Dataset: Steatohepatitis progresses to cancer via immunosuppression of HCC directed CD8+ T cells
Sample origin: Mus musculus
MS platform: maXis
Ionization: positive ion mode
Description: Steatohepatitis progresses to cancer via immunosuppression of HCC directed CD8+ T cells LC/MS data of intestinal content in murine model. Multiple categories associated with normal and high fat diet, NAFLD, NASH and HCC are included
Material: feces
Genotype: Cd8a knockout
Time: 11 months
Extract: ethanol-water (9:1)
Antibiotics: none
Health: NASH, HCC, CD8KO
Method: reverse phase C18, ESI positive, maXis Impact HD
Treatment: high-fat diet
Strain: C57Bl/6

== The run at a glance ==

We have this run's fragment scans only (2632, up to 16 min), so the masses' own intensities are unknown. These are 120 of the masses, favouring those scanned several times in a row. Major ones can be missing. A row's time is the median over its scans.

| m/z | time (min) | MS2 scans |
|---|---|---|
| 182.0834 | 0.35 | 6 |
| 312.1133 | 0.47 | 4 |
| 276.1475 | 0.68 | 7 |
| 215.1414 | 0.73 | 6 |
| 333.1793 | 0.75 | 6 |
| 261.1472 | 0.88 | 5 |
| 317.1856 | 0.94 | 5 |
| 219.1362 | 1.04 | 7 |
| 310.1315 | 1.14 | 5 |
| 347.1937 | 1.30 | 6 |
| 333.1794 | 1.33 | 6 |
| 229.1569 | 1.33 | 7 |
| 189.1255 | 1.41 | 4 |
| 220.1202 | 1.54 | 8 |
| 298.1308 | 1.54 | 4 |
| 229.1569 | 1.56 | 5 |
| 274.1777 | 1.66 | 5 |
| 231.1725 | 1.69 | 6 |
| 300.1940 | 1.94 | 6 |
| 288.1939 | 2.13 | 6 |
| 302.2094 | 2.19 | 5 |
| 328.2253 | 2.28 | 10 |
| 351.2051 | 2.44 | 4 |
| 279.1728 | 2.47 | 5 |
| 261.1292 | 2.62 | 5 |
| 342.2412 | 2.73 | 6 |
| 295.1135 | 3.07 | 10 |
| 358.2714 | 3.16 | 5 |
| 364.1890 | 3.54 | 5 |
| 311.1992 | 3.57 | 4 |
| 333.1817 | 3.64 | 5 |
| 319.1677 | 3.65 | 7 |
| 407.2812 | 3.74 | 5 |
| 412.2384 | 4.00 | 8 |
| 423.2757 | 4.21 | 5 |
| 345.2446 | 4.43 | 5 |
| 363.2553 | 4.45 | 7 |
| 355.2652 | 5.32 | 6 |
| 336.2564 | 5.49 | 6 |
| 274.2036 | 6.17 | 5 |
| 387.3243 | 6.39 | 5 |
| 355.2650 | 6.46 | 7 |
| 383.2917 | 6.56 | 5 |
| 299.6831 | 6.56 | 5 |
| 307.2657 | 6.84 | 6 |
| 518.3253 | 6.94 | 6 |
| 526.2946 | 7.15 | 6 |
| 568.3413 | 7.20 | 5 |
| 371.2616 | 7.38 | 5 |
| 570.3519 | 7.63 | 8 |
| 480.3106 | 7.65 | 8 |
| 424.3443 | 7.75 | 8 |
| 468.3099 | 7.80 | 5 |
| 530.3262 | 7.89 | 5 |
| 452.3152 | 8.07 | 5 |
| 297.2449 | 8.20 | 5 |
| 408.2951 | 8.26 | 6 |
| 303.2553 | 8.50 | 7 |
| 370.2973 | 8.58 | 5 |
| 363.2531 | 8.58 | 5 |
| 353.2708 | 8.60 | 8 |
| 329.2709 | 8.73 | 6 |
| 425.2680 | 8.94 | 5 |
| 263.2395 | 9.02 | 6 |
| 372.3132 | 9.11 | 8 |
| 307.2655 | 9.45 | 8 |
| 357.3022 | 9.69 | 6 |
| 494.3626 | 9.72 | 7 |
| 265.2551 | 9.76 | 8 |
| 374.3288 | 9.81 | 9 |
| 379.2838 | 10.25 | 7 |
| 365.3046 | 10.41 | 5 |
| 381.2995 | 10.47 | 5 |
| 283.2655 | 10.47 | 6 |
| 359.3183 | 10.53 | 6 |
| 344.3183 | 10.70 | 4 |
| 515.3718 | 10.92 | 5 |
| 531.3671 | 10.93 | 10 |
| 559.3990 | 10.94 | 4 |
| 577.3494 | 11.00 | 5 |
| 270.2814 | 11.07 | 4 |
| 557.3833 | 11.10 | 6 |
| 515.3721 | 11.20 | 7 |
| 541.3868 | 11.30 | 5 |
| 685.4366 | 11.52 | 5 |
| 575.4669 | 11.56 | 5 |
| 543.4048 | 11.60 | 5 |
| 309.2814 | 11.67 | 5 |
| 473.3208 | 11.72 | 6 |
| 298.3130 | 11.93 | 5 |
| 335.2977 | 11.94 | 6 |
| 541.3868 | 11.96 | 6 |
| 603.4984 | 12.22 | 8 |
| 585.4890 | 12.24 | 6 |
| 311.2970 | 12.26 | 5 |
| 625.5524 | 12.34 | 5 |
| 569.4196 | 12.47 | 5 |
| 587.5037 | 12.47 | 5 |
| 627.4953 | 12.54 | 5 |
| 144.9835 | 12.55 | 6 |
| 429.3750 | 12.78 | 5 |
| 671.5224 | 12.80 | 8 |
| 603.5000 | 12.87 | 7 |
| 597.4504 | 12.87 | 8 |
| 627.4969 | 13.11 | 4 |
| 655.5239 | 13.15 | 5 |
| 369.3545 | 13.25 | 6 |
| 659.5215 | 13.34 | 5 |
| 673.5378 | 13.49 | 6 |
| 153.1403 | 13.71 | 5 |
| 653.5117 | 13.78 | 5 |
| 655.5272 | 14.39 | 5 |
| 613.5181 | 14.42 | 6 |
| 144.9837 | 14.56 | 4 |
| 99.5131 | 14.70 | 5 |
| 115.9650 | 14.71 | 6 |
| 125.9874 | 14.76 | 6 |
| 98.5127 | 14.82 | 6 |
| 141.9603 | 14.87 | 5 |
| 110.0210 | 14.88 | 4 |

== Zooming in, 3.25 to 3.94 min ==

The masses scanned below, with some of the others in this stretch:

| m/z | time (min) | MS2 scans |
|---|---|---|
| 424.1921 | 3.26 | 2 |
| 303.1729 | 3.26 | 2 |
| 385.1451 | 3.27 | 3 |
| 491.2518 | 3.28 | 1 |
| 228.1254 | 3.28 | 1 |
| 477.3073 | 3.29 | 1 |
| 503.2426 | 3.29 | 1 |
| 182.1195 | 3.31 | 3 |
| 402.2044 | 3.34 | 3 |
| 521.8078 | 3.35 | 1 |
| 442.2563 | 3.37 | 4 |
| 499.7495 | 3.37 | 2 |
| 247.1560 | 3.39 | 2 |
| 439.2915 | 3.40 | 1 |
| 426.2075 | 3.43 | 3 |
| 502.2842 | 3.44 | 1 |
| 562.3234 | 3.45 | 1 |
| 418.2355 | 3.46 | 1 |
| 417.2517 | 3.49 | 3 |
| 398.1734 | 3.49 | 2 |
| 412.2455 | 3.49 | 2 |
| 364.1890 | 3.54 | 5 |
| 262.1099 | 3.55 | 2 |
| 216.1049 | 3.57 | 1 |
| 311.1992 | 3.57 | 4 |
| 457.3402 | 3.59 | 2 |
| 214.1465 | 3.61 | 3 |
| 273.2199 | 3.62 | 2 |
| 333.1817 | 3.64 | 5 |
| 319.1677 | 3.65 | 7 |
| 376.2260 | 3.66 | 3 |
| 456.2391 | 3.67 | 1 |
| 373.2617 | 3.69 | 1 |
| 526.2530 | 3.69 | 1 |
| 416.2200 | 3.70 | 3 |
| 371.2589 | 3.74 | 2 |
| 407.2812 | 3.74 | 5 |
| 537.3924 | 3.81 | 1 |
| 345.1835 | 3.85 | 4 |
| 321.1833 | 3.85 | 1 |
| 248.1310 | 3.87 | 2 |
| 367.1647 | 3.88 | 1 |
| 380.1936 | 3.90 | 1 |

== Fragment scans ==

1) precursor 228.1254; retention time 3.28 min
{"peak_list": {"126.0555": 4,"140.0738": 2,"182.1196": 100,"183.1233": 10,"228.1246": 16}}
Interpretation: Ion C11H18NO4+, likely [M+H]+ of C11H17NO4; structure open. Likely class: Carboxylic acids and derivatives.
Candidates for C11H17NO4 [M+H]+, with the chance of each:
2-(2,6-dioxopiperidin-1-yl)-4-methylpentanoic acid, CC(C)CC(C(=O)O)N1C(=O)CCCC1=O 0.15
2-(2,6-dioxopiperidin-1-yl)-3-methylpentanoic acid, CCC(C)C(C(=O)O)N1C(=O)CCCC1=O 0.14
2-(2,6-dioxopiperidin-1-yl)hexanoic acid, CCCCC(C(=O)O)N1C(=O)CCCC1=O 0.08
other 0.63

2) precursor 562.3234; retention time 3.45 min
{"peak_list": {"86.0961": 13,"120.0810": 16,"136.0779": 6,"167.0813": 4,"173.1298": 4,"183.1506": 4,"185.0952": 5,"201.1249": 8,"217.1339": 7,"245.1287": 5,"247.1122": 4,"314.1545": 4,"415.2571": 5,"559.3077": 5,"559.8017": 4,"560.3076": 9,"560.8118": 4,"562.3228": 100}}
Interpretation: Ion C28H44N5O7+, likely [M+H]+ of C28H43N5O7; structure open. Likely class: Polypeptides. A better scan would help confirm this.

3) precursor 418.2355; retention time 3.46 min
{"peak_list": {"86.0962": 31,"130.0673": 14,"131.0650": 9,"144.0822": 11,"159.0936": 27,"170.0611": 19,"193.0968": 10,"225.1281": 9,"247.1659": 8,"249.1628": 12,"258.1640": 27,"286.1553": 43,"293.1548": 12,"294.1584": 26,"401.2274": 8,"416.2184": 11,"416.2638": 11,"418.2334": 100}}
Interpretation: Tentative composition C22H32N3O5+. This ion alone may not settle the call.

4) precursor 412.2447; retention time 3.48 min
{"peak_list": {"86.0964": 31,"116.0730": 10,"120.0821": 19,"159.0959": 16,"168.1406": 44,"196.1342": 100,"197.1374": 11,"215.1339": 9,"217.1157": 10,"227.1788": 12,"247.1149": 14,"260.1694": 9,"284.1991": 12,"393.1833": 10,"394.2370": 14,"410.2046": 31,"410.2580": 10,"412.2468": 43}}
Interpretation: Neutral losses: H2O to 394.2370. Ion C20H34N3O6+, likely [M+H]+ of C20H33N3O6; structure open. A better scan would help confirm this.

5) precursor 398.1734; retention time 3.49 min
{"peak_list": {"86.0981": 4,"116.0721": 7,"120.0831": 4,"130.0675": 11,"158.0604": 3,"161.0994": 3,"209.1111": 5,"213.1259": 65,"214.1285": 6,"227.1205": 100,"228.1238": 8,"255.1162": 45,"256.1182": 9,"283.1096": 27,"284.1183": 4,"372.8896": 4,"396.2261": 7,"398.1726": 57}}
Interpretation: Ion C21H24N3O5+, likely [M+H]+ of C21H23N3O5; structure open.
Candidates for C21H23N3O5 [M+H]+, with the chance of each:
O=C(Cc1c[nH]c2ccccc12)C(=O)N1CCCC1C(=O)N1CCCC1C(=O)O (in silico) 0.21
other 0.79

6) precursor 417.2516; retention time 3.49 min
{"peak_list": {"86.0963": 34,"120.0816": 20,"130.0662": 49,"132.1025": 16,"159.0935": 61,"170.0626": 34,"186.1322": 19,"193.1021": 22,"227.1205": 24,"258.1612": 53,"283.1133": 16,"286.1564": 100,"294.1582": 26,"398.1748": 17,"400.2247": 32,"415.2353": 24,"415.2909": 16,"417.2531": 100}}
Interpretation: Neutral losses: NH3 to 400.2247. Ion C22H33N4O4+, likely [M+H]+ of C22H32N4O4; structure open.
Candidates for C22H32N4O4 [M+H]+, with the chance of each:
CC(C)CC(NC(=O)C(NC(=O)C(N)Cc1c[nH]c2ccccc12)C(C)C)C(=O)O 0.14
CCC(C)C(NC(=O)C(NC(=O)C(N)Cc1c[nH]c2ccccc12)C(C)C)C(=O)O 0.10
other 0.76

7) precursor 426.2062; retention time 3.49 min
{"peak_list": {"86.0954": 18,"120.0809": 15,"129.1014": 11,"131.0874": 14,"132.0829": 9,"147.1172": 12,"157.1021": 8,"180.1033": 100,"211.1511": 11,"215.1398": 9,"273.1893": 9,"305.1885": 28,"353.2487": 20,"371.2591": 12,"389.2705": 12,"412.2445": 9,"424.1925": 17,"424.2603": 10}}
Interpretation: Low-mass fragments fit 157.1021 C12H13+, 131.0874 C10H11+. Formula candidates: C23H28N3O5+, score 0.08.

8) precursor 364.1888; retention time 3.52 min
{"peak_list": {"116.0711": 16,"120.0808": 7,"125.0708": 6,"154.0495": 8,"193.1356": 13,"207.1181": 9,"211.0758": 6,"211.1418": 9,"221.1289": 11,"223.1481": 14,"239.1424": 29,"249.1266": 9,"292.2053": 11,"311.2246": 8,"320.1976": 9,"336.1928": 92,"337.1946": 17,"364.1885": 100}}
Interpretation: Neutral losses: CO to 336.1928. Composition C18H26N3O5+; not identified further. A better scan would help confirm this.

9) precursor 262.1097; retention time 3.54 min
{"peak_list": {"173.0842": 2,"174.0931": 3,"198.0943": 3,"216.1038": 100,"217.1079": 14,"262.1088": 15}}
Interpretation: Ion C14H16NO4+, likely [M+H]+ of C14H15NO4; structure open.

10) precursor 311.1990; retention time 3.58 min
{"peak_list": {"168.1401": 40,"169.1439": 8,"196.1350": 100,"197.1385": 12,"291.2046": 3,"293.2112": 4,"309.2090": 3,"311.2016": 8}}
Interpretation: Ion C16H27N2O4+, likely [M+H]+ of C16H26N2O4; structure open. Likely class: Carboxylic acids and derivatives.
Candidates for C16H26N2O4 [M+H]+, with the chance of each:
CC(C)(C)CC(=O)N1CCCC1C(=O)N1CCC(C(=O)O)C1 0.13
CCCCCC(=O)N1CCCC1C(=O)N1CCCC1C(=O)O (in silico) 0.06
other 0.81

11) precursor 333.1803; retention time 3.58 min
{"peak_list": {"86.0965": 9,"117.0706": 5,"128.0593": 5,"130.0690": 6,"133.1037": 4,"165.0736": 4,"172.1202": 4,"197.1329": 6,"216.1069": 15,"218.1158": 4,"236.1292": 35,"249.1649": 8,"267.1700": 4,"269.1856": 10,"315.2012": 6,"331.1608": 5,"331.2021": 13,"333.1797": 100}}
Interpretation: Appears at about the same time as scan 10, and together they fit one molecule, C16H26N2O4, as [M+H]+ there and [M+Na]+ here. The ion is then C16H26N2NaO4+.

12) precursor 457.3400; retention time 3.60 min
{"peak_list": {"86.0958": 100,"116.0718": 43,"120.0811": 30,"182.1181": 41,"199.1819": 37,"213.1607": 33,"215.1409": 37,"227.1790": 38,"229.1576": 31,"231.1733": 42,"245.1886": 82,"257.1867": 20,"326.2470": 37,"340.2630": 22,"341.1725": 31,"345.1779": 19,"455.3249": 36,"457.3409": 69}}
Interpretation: Ion C23H45N4O5+, likely [M+H]+ of C23H44N4O5; structure open. A better scan would help confirm this.

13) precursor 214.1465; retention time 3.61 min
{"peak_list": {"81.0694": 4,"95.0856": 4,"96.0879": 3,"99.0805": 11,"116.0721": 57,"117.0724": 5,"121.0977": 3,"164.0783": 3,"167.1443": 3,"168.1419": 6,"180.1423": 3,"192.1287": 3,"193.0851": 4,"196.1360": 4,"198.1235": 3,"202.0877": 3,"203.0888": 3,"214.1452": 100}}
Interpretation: Neutral losses: CH2O2 to 168.1419. Tentative composition C11H20NO3+. Likely class: Carboxylic acids and derivatives.

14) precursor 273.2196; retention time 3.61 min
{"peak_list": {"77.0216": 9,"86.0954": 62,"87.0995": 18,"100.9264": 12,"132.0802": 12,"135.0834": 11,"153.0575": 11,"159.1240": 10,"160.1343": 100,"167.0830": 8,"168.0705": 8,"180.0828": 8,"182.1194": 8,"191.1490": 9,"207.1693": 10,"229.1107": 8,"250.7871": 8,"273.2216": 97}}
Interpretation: Tentative composition C14H29N2O3+. A better scan would help confirm this.

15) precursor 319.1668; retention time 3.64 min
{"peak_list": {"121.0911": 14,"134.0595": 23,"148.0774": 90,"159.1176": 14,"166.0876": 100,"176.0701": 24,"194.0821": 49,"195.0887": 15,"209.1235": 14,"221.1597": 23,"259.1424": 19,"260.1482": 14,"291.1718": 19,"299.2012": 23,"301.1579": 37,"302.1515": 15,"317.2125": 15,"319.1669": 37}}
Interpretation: Neutral losses: H2O to 301.1579, CO to 291.1718. Tentative composition C17H23N2O4+.

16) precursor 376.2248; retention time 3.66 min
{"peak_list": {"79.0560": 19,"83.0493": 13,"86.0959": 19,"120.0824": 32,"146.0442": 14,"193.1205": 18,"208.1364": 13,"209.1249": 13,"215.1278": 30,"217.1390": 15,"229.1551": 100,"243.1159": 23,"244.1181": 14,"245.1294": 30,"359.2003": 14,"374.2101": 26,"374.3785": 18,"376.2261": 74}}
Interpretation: Neutral losses: NH3 to 359.2003. Ion C20H30N3O4+, likely [M+H]+ of C20H29N3O4; structure open.
Candidates for C20H29N3O4 [M+H]+, with the chance of each:
CC(C)C(NC(=O)C1CCN(C(=O)C(N)Cc2ccccc2)CC1)C(=O)O 0.21
Phe-Pro-Ile, CCC(C)C(NC(=O)C1CCCN1C(=O)C(N)Cc1ccccc1)C(=O)O 0.20
other 0.59

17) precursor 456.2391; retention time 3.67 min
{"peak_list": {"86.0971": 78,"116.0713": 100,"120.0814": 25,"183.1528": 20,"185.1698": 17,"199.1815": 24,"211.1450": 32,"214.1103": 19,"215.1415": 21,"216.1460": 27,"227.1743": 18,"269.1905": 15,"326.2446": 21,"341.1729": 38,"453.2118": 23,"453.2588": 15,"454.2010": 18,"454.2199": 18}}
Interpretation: Low-mass fragments fit 120.0814 C8H10N+, 116.0713 C5H10NO2+, 86.0971 C5H12N+. Often a marker: 120.0814 (phenylalanine immonium), 86.0971 (leucine or isoleucine immonium); isomers are possible.

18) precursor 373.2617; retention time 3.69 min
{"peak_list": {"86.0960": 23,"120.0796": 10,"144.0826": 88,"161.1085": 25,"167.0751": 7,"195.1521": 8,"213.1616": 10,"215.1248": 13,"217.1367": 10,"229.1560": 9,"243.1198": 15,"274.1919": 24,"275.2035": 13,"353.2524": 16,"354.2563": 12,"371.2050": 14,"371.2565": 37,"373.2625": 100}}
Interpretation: Ion C21H33N4O2+, likely [M+H]+ of C21H32N4O2; structure open. Likely class: Carboxylic acids and derivatives. A better scan would help confirm this.

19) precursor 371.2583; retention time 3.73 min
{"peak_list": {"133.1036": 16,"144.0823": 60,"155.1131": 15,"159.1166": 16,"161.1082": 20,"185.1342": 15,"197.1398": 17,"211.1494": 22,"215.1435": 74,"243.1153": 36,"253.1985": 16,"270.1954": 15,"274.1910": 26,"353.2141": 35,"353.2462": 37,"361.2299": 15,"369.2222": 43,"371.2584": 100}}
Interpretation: Neutral losses: H2O to 353.2462. Composition C24H35O3+; not identified further. A better scan would help confirm this.

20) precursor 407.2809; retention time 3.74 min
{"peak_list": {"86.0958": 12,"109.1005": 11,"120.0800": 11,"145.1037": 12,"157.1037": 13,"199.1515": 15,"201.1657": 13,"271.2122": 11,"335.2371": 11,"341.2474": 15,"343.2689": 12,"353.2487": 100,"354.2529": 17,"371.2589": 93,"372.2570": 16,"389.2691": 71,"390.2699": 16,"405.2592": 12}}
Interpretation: Neutral losses: H2O to 389.2691, 2 H2O to 371.2589, 3 H2O to 353.2487. Low-mass fragments fit 86.0958 C5H12N+.

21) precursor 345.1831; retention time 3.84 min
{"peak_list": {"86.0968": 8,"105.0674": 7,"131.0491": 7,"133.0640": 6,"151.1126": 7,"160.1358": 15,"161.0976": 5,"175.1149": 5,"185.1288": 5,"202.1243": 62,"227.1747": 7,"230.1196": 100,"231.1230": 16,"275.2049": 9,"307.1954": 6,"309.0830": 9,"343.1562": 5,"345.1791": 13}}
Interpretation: Ion C19H25N2O4+, likely [M+H]+ of C19H24N2O4; structure open.

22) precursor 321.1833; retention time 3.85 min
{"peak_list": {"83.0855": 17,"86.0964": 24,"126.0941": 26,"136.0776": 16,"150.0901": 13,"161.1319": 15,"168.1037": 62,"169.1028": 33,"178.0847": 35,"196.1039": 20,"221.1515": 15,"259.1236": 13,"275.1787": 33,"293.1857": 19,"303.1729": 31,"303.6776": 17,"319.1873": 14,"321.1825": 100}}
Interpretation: Neutral losses: H2O to 303.1729, CH2O2 to 275.1787. Tentative composition C17H25N2O4+.

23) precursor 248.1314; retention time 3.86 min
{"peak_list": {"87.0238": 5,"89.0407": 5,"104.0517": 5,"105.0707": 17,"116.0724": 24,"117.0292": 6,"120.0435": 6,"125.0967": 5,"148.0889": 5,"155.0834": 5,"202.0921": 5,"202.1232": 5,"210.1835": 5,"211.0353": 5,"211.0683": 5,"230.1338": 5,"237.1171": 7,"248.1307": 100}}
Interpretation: Tentative composition C14H18NO3+.

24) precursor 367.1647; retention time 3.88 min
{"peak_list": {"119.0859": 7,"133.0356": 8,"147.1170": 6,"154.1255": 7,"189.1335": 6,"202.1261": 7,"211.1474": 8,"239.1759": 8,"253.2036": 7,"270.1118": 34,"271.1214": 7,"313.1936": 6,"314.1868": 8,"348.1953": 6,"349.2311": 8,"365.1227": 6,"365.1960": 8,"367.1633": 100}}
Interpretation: Appears at about the same time as scan 21, and the two masses fit one molecule, C19H24N2O4, as [M+H]+ there and [M+Na]+ here. The ion is then C19H24N2NaO4+.

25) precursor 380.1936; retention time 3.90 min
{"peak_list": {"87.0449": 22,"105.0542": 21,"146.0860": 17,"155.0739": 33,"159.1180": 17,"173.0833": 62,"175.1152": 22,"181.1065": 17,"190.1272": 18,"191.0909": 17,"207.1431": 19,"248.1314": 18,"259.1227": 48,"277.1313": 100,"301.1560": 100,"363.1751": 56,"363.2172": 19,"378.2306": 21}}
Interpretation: Low-mass fragments fit 159.1180 C12H15+, 105.0542 C4H9O3+, 87.0449 C4H7O2+.

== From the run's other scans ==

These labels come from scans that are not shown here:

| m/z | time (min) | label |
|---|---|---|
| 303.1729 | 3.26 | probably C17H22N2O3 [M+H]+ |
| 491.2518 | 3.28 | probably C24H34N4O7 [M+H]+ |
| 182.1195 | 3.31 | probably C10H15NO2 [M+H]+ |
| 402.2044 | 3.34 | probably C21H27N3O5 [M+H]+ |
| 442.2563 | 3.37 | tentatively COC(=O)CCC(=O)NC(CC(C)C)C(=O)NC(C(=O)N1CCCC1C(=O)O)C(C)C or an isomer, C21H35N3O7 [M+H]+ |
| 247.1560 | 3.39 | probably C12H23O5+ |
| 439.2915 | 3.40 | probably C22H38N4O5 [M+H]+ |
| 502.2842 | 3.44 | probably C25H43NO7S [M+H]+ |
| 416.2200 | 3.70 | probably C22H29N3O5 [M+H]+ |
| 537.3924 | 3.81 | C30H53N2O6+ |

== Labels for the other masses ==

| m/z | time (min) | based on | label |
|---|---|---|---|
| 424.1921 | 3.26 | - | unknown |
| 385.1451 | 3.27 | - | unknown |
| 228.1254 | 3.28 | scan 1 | probably C11H17NO4 [M+H]+ |
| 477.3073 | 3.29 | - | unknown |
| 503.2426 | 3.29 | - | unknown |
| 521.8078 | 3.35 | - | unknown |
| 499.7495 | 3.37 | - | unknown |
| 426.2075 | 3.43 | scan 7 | unknown |
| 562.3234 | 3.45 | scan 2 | probably C28H43N5O7 [M+H]+ |
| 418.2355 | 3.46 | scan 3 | tentatively C22H32N3O5+ |
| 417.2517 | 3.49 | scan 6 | probably C22H32N4O4 [M+H]+ |
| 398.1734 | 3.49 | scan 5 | probably C21H23N3O5 [M+H]+ |
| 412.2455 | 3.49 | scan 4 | probably C20H33N3O6 [M+H]+ |
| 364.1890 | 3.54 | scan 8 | probably C18H26N3O5+ |
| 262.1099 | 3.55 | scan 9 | probably C14H15NO4 [M+H]+ |
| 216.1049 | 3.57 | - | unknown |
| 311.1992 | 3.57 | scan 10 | probably C16H26N2O4 [M+H]+ |
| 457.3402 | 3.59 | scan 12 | probably C23H44N4O5 [M+H]+ |
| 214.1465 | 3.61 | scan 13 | tentatively C11H20NO3+ |
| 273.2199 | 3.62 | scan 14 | tentatively C14H29N2O3+ |
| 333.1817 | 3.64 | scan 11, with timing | probably [M+Na]+ of the molecule that gives 311.1992 (C16H26N2O4) |
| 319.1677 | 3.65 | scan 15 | tentatively C17H23N2O4+ |
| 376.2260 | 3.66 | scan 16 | probably C20H29N3O4 [M+H]+ |
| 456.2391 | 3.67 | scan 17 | unknown |
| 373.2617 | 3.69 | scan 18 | probably C21H32N4O2 [M+H]+ |
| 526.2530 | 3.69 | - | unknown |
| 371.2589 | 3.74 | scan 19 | probably C24H35O3+ |
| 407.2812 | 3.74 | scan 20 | unknown |
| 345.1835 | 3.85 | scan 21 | probably C19H24N2O4 [M+H]+ |
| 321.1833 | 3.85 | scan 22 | tentatively C17H25N2O4+ |
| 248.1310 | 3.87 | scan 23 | tentatively C14H18NO3+ |
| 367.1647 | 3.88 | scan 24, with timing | probably [M+Na]+ of the molecule that gives 345.1835 (C19H24N2O4) |
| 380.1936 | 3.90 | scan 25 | unknown |

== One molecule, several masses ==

- At 3.57 min, 2 masses probably come from one molecule, C16H26N2O4: 311.1992 [M+H]+ and 333.1817 [M+Na]+.
- At 3.85 min, 2 masses probably come from one molecule, C19H24N2O4: 345.1835 [M+H]+ and 367.1647 [M+Na]+.